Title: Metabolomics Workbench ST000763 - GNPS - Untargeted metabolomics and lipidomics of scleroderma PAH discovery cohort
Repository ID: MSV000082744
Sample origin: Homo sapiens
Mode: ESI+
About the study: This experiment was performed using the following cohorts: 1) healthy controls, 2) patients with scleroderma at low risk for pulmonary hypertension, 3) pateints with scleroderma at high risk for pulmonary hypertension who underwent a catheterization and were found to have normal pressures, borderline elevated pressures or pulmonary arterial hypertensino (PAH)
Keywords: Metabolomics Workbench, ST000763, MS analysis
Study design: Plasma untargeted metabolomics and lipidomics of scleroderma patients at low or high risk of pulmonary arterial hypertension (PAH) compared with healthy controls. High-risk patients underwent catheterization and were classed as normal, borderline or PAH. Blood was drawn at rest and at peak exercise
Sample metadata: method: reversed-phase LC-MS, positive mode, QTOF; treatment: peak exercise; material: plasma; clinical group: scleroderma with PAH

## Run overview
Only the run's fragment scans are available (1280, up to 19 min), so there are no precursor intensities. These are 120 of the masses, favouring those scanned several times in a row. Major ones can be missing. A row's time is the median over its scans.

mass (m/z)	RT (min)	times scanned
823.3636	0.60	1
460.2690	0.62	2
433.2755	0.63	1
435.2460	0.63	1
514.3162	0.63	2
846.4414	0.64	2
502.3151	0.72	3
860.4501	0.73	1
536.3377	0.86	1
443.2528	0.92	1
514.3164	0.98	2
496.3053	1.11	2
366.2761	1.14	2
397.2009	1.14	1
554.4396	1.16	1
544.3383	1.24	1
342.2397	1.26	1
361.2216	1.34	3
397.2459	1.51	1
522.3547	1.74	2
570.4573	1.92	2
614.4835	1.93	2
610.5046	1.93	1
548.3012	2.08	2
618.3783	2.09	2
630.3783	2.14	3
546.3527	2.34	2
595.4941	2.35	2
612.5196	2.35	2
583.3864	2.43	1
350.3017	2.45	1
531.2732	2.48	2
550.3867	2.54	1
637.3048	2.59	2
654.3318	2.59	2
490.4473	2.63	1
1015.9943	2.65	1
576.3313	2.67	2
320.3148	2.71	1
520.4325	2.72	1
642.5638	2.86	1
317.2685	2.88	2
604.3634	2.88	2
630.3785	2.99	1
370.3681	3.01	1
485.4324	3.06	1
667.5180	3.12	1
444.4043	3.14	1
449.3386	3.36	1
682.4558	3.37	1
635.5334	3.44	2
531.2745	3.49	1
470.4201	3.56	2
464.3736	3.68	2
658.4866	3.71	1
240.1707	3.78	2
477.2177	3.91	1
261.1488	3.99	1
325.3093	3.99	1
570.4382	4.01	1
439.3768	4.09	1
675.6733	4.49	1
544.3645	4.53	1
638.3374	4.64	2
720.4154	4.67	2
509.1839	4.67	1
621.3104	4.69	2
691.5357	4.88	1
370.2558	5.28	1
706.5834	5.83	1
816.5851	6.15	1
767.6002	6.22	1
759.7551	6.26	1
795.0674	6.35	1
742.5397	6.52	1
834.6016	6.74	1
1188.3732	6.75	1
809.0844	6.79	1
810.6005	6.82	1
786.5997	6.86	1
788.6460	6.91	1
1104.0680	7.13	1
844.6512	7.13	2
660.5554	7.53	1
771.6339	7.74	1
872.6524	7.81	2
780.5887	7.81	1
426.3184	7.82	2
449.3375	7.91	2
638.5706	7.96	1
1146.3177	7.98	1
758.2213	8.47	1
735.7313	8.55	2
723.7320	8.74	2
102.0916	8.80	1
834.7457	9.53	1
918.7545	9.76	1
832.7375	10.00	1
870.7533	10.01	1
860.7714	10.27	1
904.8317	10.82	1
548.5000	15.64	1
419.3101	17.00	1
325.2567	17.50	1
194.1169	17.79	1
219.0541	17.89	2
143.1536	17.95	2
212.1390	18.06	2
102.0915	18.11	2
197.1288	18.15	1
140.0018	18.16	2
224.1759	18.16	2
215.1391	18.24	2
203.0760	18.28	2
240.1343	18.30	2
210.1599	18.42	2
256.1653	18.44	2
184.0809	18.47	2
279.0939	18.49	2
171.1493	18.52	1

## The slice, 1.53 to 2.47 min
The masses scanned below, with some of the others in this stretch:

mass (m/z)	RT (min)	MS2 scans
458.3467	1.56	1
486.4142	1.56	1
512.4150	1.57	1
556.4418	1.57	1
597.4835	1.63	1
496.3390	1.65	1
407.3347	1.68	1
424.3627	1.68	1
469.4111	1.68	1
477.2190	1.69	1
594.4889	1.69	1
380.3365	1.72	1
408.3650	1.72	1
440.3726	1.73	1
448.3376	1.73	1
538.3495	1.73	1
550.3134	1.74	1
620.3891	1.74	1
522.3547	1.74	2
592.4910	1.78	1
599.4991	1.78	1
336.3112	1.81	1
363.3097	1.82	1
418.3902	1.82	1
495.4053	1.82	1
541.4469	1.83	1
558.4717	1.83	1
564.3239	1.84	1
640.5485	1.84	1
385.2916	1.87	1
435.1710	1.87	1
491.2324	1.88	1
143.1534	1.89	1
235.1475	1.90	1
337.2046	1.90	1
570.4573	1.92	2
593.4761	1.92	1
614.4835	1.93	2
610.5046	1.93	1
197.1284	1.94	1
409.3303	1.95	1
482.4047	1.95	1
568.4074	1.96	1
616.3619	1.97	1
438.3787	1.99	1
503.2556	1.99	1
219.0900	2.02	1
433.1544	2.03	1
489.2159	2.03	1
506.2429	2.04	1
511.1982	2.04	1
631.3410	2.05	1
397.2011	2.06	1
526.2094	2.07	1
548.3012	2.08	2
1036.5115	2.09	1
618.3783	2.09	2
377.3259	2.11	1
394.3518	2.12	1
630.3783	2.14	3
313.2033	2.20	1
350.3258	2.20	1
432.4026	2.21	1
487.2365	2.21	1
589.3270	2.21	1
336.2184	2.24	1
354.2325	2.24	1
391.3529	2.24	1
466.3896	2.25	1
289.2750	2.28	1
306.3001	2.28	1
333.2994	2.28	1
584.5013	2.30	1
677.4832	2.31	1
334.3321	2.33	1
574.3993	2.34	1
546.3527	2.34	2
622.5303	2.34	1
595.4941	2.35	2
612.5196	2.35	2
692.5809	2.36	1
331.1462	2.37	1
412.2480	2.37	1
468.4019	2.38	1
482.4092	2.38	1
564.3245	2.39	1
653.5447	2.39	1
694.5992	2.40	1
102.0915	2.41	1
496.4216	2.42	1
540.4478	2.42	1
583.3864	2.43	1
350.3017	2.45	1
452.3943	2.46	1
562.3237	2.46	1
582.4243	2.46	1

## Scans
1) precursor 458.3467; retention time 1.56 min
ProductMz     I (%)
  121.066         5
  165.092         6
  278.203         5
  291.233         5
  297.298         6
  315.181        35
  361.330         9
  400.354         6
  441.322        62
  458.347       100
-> Ion formula probably C25H48NO6+.
Chance of each structure for C25H44O6 [M+NH4]+:
- CCCCCCCCCc1ccc(OCCOCCOCCOCCOCCO)cc1, p=0.21
- CCCCCCC(C)(C)c1ccc(OCCOCCOCCOCCOCCO)cc1, p=0.15
- not listed, p=0.64

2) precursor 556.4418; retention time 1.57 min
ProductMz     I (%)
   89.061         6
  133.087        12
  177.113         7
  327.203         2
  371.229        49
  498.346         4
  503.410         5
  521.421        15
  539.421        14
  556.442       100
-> Tentatively Octaethylene glycol monododecyl ether, CCCCCCCCCCCCOCCOCCOCCOCCOCCOCCOCCOCCO or a related isomer (C28H58O9, [M+NH4]+).

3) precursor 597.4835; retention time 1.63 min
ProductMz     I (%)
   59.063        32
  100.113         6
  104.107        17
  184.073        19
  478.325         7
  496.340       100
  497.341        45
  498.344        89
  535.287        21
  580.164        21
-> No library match. Formula: undetermined. Low-mass fragments fit 104.107 C5H14NO+, 100.113 C6H14N+. Commonly read as 104.107 (choline), though other structures fit.

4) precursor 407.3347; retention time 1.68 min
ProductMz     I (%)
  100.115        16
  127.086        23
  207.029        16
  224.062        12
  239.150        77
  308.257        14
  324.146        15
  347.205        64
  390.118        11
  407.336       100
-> Ion formula probably C22H47O6+. This scan alone may not settle the call.

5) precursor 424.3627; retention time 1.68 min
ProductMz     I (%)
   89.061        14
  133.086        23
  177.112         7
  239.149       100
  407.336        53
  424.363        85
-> Likely Laureth-5, CCCCCCCCCCCCOCCOCCOCCOCCOCCO or a close isomer (C22H46O6, [M+NH4]+).

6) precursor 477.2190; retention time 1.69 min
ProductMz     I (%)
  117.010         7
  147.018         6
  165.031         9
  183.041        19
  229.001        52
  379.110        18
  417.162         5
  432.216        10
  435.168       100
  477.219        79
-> Ion formula probably C22H39O7P2+.

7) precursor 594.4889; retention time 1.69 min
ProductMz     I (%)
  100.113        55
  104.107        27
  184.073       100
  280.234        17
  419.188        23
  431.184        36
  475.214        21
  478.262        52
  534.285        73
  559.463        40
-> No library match. Formula: undetermined. Low-mass fragments fit 104.107 C5H14NO+, 100.113 C6H14N+. Commonly read as 104.107 (choline), though other structures fit.

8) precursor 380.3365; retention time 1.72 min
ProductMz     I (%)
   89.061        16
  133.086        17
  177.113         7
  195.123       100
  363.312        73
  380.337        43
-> Likely 3,6,9,12-Tetraoxatetracosan-1-ol, CCCCCCCCCCCCOCCOCCOCCOCCO or a close isomer (C20H42O5, [M+NH4]+). Class: Organooxygen compounds.

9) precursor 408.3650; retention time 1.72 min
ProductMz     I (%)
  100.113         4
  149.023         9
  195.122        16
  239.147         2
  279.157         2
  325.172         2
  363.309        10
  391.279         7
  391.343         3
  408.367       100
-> Ion formula probably C22H50NO5+. This scan alone may not settle the call.

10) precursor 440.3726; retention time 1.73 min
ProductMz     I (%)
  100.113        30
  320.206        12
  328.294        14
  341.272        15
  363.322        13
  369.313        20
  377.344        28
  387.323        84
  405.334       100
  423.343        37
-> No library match. Formula: undetermined. Precursor loses H2O + NH3 to 405.334. Low-mass fragments fit 100.113 C6H14N+.

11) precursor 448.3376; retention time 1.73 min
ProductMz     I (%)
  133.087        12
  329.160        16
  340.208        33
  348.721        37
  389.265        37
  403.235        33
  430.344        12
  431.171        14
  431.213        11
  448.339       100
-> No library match. Formula: undetermined. Precursor loses C3H9N to 389.265. Low-mass fragments fit 133.087 C6H13O3+. Commonly read as 133.087 (polyethylene glycol unit), though other structures fit.

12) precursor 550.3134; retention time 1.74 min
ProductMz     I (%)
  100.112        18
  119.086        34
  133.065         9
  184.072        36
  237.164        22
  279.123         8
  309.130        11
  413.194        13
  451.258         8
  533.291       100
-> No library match. Formula: undetermined. Low-mass fragments fit 119.086 C9H11+, 100.112 C6H14N+.

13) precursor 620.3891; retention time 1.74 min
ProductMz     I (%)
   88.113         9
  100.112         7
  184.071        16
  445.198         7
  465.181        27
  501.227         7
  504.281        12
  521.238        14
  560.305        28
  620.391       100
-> Ion formula probably C31H59NO9P+. This scan alone may not settle the call.

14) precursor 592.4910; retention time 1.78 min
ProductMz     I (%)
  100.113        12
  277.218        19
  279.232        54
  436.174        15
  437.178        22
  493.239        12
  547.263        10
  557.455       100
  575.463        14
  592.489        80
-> Ion formula probably C36H66NO5+. This scan alone may not settle the call.

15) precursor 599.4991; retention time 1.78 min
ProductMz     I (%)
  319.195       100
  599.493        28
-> Ion formula probably C34H67N2O6+. This ion alone may not settle the call.

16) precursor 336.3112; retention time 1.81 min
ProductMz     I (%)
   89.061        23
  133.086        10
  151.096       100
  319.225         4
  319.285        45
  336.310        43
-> Likely Triethylene Glycol Monododecyl Ether, CCCCCCCCCCCCOCCOCCOCCO or a close isomer (C18H38O4, [M+NH4]+).

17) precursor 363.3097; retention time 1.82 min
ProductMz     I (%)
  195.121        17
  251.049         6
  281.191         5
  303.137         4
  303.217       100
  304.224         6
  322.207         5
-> The ion is C20H43O5+. This scan alone may not settle the call. Some main peaks are unassigned, so the spectrum may be mixed.

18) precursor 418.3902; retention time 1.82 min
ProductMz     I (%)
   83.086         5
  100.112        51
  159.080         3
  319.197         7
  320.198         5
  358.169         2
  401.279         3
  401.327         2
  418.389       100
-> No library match. Candidate ion formulas, none certain: C24H52NO4+, score 0.35. Low-mass fragments fit 100.112 C6H14N+, 83.086 C6H11+.

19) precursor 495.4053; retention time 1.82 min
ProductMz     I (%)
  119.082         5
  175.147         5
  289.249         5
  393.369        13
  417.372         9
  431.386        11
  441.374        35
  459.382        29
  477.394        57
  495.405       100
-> Likely formula C30H54O5 ([M+H]+, ion C30H55O5+).

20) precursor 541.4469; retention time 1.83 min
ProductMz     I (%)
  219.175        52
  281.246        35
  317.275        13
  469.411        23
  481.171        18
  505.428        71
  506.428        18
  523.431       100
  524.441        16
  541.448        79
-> Ion formula probably C32H61O6+. This scan alone may not settle the call.

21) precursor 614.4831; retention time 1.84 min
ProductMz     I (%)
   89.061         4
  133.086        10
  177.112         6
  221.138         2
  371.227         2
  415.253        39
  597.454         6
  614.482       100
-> Likely formula C31H64O10 ([M+NH4]+, ion C31H68NO10+).
Chance of each structure for C31H64O10 [M+NH4]+:
- CCCCCCCCCCCCCOCCOCCOCCOCCOCCOCCOCCOCCOCCO, p=0.05
- CCCCCCCC(CCCCC)OCCOCCOCCOCCOCCOCCOCCOCCOCCO, p=0.05
- CCCCCCCCCCCC(C)OCCOCCOCCOCCOCCOCCOCCOCCOCCO (in silico), p=0.03
- not listed, p=0.87

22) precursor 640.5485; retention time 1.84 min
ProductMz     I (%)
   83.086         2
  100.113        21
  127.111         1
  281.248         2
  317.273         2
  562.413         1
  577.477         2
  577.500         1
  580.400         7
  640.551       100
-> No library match. Formula: undetermined. Low-mass fragments fit 100.113 C6H14N+, 83.086 C6H11+.

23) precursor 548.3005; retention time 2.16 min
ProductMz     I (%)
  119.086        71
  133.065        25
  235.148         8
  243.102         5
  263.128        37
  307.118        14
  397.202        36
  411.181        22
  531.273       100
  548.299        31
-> Likely formula C33H38O6 ([M+NH4]+, ion C33H42NO6+).

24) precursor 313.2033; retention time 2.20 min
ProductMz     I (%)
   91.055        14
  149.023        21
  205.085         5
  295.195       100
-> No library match. Candidate ion formulas, none certain: C16H30N2O2P+, score 0.61. The first would be C16H29N2O2P as [M+H]+. Low-mass fragments fit 91.055 C7H7+.

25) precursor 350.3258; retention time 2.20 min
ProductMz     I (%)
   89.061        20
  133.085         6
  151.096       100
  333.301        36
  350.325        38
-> Tentatively 2-[2-(2-tridecoxyethoxy)ethoxy]ethanol, CCCCCCCCCCCCCOCCOCCOCCO or a related isomer (C19H40O4, [M+NH4]+).

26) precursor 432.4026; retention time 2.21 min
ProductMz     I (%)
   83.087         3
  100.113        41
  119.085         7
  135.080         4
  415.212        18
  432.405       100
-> Ion formula probably C25H54NO4+.

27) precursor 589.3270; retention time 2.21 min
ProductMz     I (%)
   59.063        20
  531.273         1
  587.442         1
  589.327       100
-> Ion formula probably C35H45N2O6+. This ion alone may not settle the call.

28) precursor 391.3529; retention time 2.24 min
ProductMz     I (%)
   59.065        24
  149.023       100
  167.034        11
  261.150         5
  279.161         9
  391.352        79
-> The ion is C21H47N2O4+. This ion alone may not settle the call.

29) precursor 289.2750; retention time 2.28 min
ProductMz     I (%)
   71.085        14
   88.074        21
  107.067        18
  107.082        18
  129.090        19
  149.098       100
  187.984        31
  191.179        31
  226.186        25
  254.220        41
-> Ion formula probably C17H37O3+. This scan alone may not settle the call.

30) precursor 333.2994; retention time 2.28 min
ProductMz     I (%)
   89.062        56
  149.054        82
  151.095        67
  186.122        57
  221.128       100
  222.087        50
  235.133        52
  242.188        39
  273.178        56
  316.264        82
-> Appears at about the same time as scan 25, and together they fit one molecule, C19H40O4, as [M+NH4]+ there and [M+H]+ here. That would make the ion C19H41O4+.

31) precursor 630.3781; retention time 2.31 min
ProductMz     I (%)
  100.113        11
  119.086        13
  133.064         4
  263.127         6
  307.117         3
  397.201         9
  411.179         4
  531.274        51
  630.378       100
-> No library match. Candidate ion formulas, none certain: C32H57NO9P+, score 0.22; C39H52NO6+, score 0.21. Low-mass fragments fit 119.086 C9H11+, 100.113 C6H14N+.

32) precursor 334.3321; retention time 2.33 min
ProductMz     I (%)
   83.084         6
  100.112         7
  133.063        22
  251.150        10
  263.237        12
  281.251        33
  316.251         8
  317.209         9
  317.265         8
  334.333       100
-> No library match. Formula: undetermined. Low-mass fragments fit 100.112 C6H14N+.

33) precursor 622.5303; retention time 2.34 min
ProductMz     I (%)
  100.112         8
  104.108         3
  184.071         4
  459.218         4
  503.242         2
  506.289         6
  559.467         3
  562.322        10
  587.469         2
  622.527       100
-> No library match. Formula: undetermined. Low-mass fragments fit 104.108 C5H14NO+, 100.112 C6H14N+. Commonly read as 104.108 (choline), though other structures fit.

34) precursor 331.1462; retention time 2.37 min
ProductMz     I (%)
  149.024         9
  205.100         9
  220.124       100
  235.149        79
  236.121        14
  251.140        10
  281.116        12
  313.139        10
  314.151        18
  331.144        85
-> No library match. Candidate ion formulas, none certain: C18H20FN2O3+, score 0.43.

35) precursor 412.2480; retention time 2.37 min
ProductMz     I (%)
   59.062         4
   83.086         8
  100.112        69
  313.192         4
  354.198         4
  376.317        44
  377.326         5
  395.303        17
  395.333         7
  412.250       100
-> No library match. Formula: undetermined. Low-mass fragments fit 100.112 C6H14N+, 83.086 C6H11+.

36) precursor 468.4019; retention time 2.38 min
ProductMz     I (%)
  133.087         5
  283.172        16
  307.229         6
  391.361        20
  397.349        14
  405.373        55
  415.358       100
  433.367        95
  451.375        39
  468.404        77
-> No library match. Candidate ion formulas, none certain: C28H54NO4+, score 0.53. Precursor loses NH3 to 451.375.

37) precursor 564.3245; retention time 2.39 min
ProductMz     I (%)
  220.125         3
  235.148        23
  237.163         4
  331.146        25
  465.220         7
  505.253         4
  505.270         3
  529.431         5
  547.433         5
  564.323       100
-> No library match. Formula: undetermined. Precursor loses C3H9N to 505.253.

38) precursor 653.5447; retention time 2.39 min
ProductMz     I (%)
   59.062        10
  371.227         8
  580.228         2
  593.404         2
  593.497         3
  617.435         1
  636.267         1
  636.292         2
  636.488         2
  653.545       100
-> The ion is C38H73N2O6+. This ion alone may not settle the call.

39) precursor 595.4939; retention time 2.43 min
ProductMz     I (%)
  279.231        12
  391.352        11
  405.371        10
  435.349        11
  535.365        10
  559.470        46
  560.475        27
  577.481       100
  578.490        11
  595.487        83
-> Likely formula C36H66O6 ([M+H]+, ion C36H67O6+).

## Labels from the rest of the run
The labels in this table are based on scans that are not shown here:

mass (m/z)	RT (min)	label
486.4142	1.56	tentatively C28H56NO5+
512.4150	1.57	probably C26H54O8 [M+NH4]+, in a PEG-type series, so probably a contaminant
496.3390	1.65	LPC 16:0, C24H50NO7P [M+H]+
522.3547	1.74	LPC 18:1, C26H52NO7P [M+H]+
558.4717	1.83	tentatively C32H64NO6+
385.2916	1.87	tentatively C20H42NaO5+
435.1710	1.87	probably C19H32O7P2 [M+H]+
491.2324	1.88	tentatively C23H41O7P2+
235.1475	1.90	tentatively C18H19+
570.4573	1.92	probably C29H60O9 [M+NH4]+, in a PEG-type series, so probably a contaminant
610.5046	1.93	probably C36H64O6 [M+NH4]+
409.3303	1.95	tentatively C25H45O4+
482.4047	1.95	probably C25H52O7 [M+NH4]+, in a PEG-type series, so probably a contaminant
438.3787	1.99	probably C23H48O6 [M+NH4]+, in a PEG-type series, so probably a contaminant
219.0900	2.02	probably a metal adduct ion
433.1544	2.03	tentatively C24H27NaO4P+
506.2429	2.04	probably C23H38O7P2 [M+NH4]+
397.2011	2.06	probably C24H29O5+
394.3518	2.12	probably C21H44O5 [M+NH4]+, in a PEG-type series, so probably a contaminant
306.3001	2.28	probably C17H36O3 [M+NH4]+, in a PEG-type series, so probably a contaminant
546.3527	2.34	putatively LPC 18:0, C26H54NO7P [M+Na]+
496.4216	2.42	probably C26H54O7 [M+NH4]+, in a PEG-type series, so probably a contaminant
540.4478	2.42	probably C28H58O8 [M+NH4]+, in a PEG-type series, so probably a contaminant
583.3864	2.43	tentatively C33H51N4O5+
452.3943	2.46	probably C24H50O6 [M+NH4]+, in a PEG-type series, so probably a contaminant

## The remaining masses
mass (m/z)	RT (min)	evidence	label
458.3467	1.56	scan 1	tentatively C25H48NO6+
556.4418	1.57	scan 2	tentatively Octaethylene glycol monododecyl ether or an isomer, C28H58O9 [M+NH4]+, usually a lab contaminant
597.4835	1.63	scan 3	no label
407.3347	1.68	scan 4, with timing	probably [M+H]+ of the molecule that gives 424.3627 (likely Laureth-5 or an isomer), usually a lab contaminant
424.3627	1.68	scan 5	likely Laureth-5 or an isomer, C22H46O6 [M+NH4]+, usually a lab contaminant
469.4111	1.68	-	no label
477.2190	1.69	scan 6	tentatively C22H39O7P2+
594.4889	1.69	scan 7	no label
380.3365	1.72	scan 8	likely 3,6,9,12-Tetraoxatetracosan-1-ol or an isomer, C20H42O5 [M+NH4]+, usually a lab contaminant
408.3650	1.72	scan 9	tentatively C22H50NO5+
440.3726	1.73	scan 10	no label
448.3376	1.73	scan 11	no label
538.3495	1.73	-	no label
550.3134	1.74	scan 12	no label
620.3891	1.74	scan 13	tentatively C31H59NO9P+
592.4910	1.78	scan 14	tentatively C36H66NO5+
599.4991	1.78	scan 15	tentatively C34H67N2O6+
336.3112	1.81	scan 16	likely Triethylene Glycol Monododecyl Ether or an isomer, C18H38O4 [M+NH4]+, usually a lab contaminant
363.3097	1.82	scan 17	probably C20H43O5+ (the spectrum may be mixed)
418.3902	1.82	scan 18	no label
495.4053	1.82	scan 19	probably C30H54O5 [M+H]+
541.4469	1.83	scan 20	tentatively C32H61O6+
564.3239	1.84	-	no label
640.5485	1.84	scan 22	no label
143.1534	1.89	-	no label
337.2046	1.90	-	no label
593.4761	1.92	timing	probably [M+H]+ of the molecule that gives 610.5046 (C36H64O6)
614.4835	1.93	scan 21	probably C31H64O10 [M+NH4]+, in a PEG-type series, so probably a contaminant
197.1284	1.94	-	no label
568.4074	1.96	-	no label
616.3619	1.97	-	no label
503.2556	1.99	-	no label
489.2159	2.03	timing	probably [M+H]+ of the molecule that gives 506.2429 (C23H38O7P2)
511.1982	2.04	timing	probably [M+Na]+ of the molecule that gives 506.2429 (C23H38O7P2)
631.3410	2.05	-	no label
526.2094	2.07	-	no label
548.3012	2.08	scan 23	probably C33H38O6 [M+NH4]+
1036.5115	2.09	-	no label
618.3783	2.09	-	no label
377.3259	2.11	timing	probably [M+H]+ of the molecule that gives 394.3518 (C21H44O5), in a PEG-type series, so probably a contaminant
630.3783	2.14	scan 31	no label
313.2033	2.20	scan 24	no label
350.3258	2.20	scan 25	tentatively 2-[2-(2-tridecoxyethoxy)ethoxy]ethanol or an isomer, C19H40O4 [M+NH4]+, usually a lab contaminant
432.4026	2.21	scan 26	tentatively C25H54NO4+
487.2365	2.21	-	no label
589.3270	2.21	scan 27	tentatively C35H45N2O6+
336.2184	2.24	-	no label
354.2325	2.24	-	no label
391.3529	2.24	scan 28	probably C21H47N2O4+
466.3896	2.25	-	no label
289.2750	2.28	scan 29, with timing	probably [M+H]+ of the molecule that gives 306.3001 (C17H36O3), in a PEG-type series, so probably a contaminant
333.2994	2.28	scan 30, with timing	probably [M+H]+ of the molecule that gives 350.3258 (tentatively 2-[2-(2-tridecoxyethoxy)ethoxy]ethanol or an isomer), usually a lab contaminant
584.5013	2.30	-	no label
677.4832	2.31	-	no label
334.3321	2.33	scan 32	no label
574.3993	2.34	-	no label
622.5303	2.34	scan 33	no label
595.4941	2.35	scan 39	probably C36H66O6 [M+H]+
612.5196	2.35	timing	probably [M+NH4]+ of the molecule that gives 595.4941 (C36H66O6)
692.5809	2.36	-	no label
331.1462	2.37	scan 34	no label
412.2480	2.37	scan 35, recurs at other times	no label (perhaps background, or a peak's tail)
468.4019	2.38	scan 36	no label
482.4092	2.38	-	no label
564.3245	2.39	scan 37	no label
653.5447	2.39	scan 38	probably C38H73N2O6+
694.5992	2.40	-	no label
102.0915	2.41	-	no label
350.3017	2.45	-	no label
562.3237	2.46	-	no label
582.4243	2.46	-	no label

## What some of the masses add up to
- At 1.68 min, 2 masses probably come from one molecule, likely Laureth-5 or an isomer (C22H46O6), usually a lab contaminant: 424.3627 [M+NH4]+ and 407.3347 [M+H]+.
- At 1.93 min, 2 masses probably come from one molecule, C36H64O6: 610.5046 [M+NH4]+ and 593.4761 [M+H]+.
- At 2.04 min, 3 masses probably come from one molecule, C23H38O7P2: 506.2429 [M+NH4]+, 489.2159 [M+H]+ and 511.1982 [M+Na]+.
- At 2.12 min, 2 masses probably come from one molecule, C21H44O5, in a PEG-type series, so probably a contaminant: 394.3518 [M+NH4]+ and 377.3259 [M+H]+.
- At 2.20 min, 2 masses probably come from one molecule, tentatively 2-[2-(2-tridecoxyethoxy)ethoxy]ethanol or an isomer (C19H40O4), usually a lab contaminant: 350.3258 [M+NH4]+ and 333.2994 [M+H]+.
- At 2.28 min, 2 masses probably come from one molecule, C17H36O3, in a PEG-type series, so probably a contaminant: 306.3001 [M+NH4]+ and 289.2750 [M+H]+.
- At 2.35 min, 2 masses probably come from one molecule, C36H66O6: 595.4941 [M+H]+ and 612.5196 [M+NH4]+.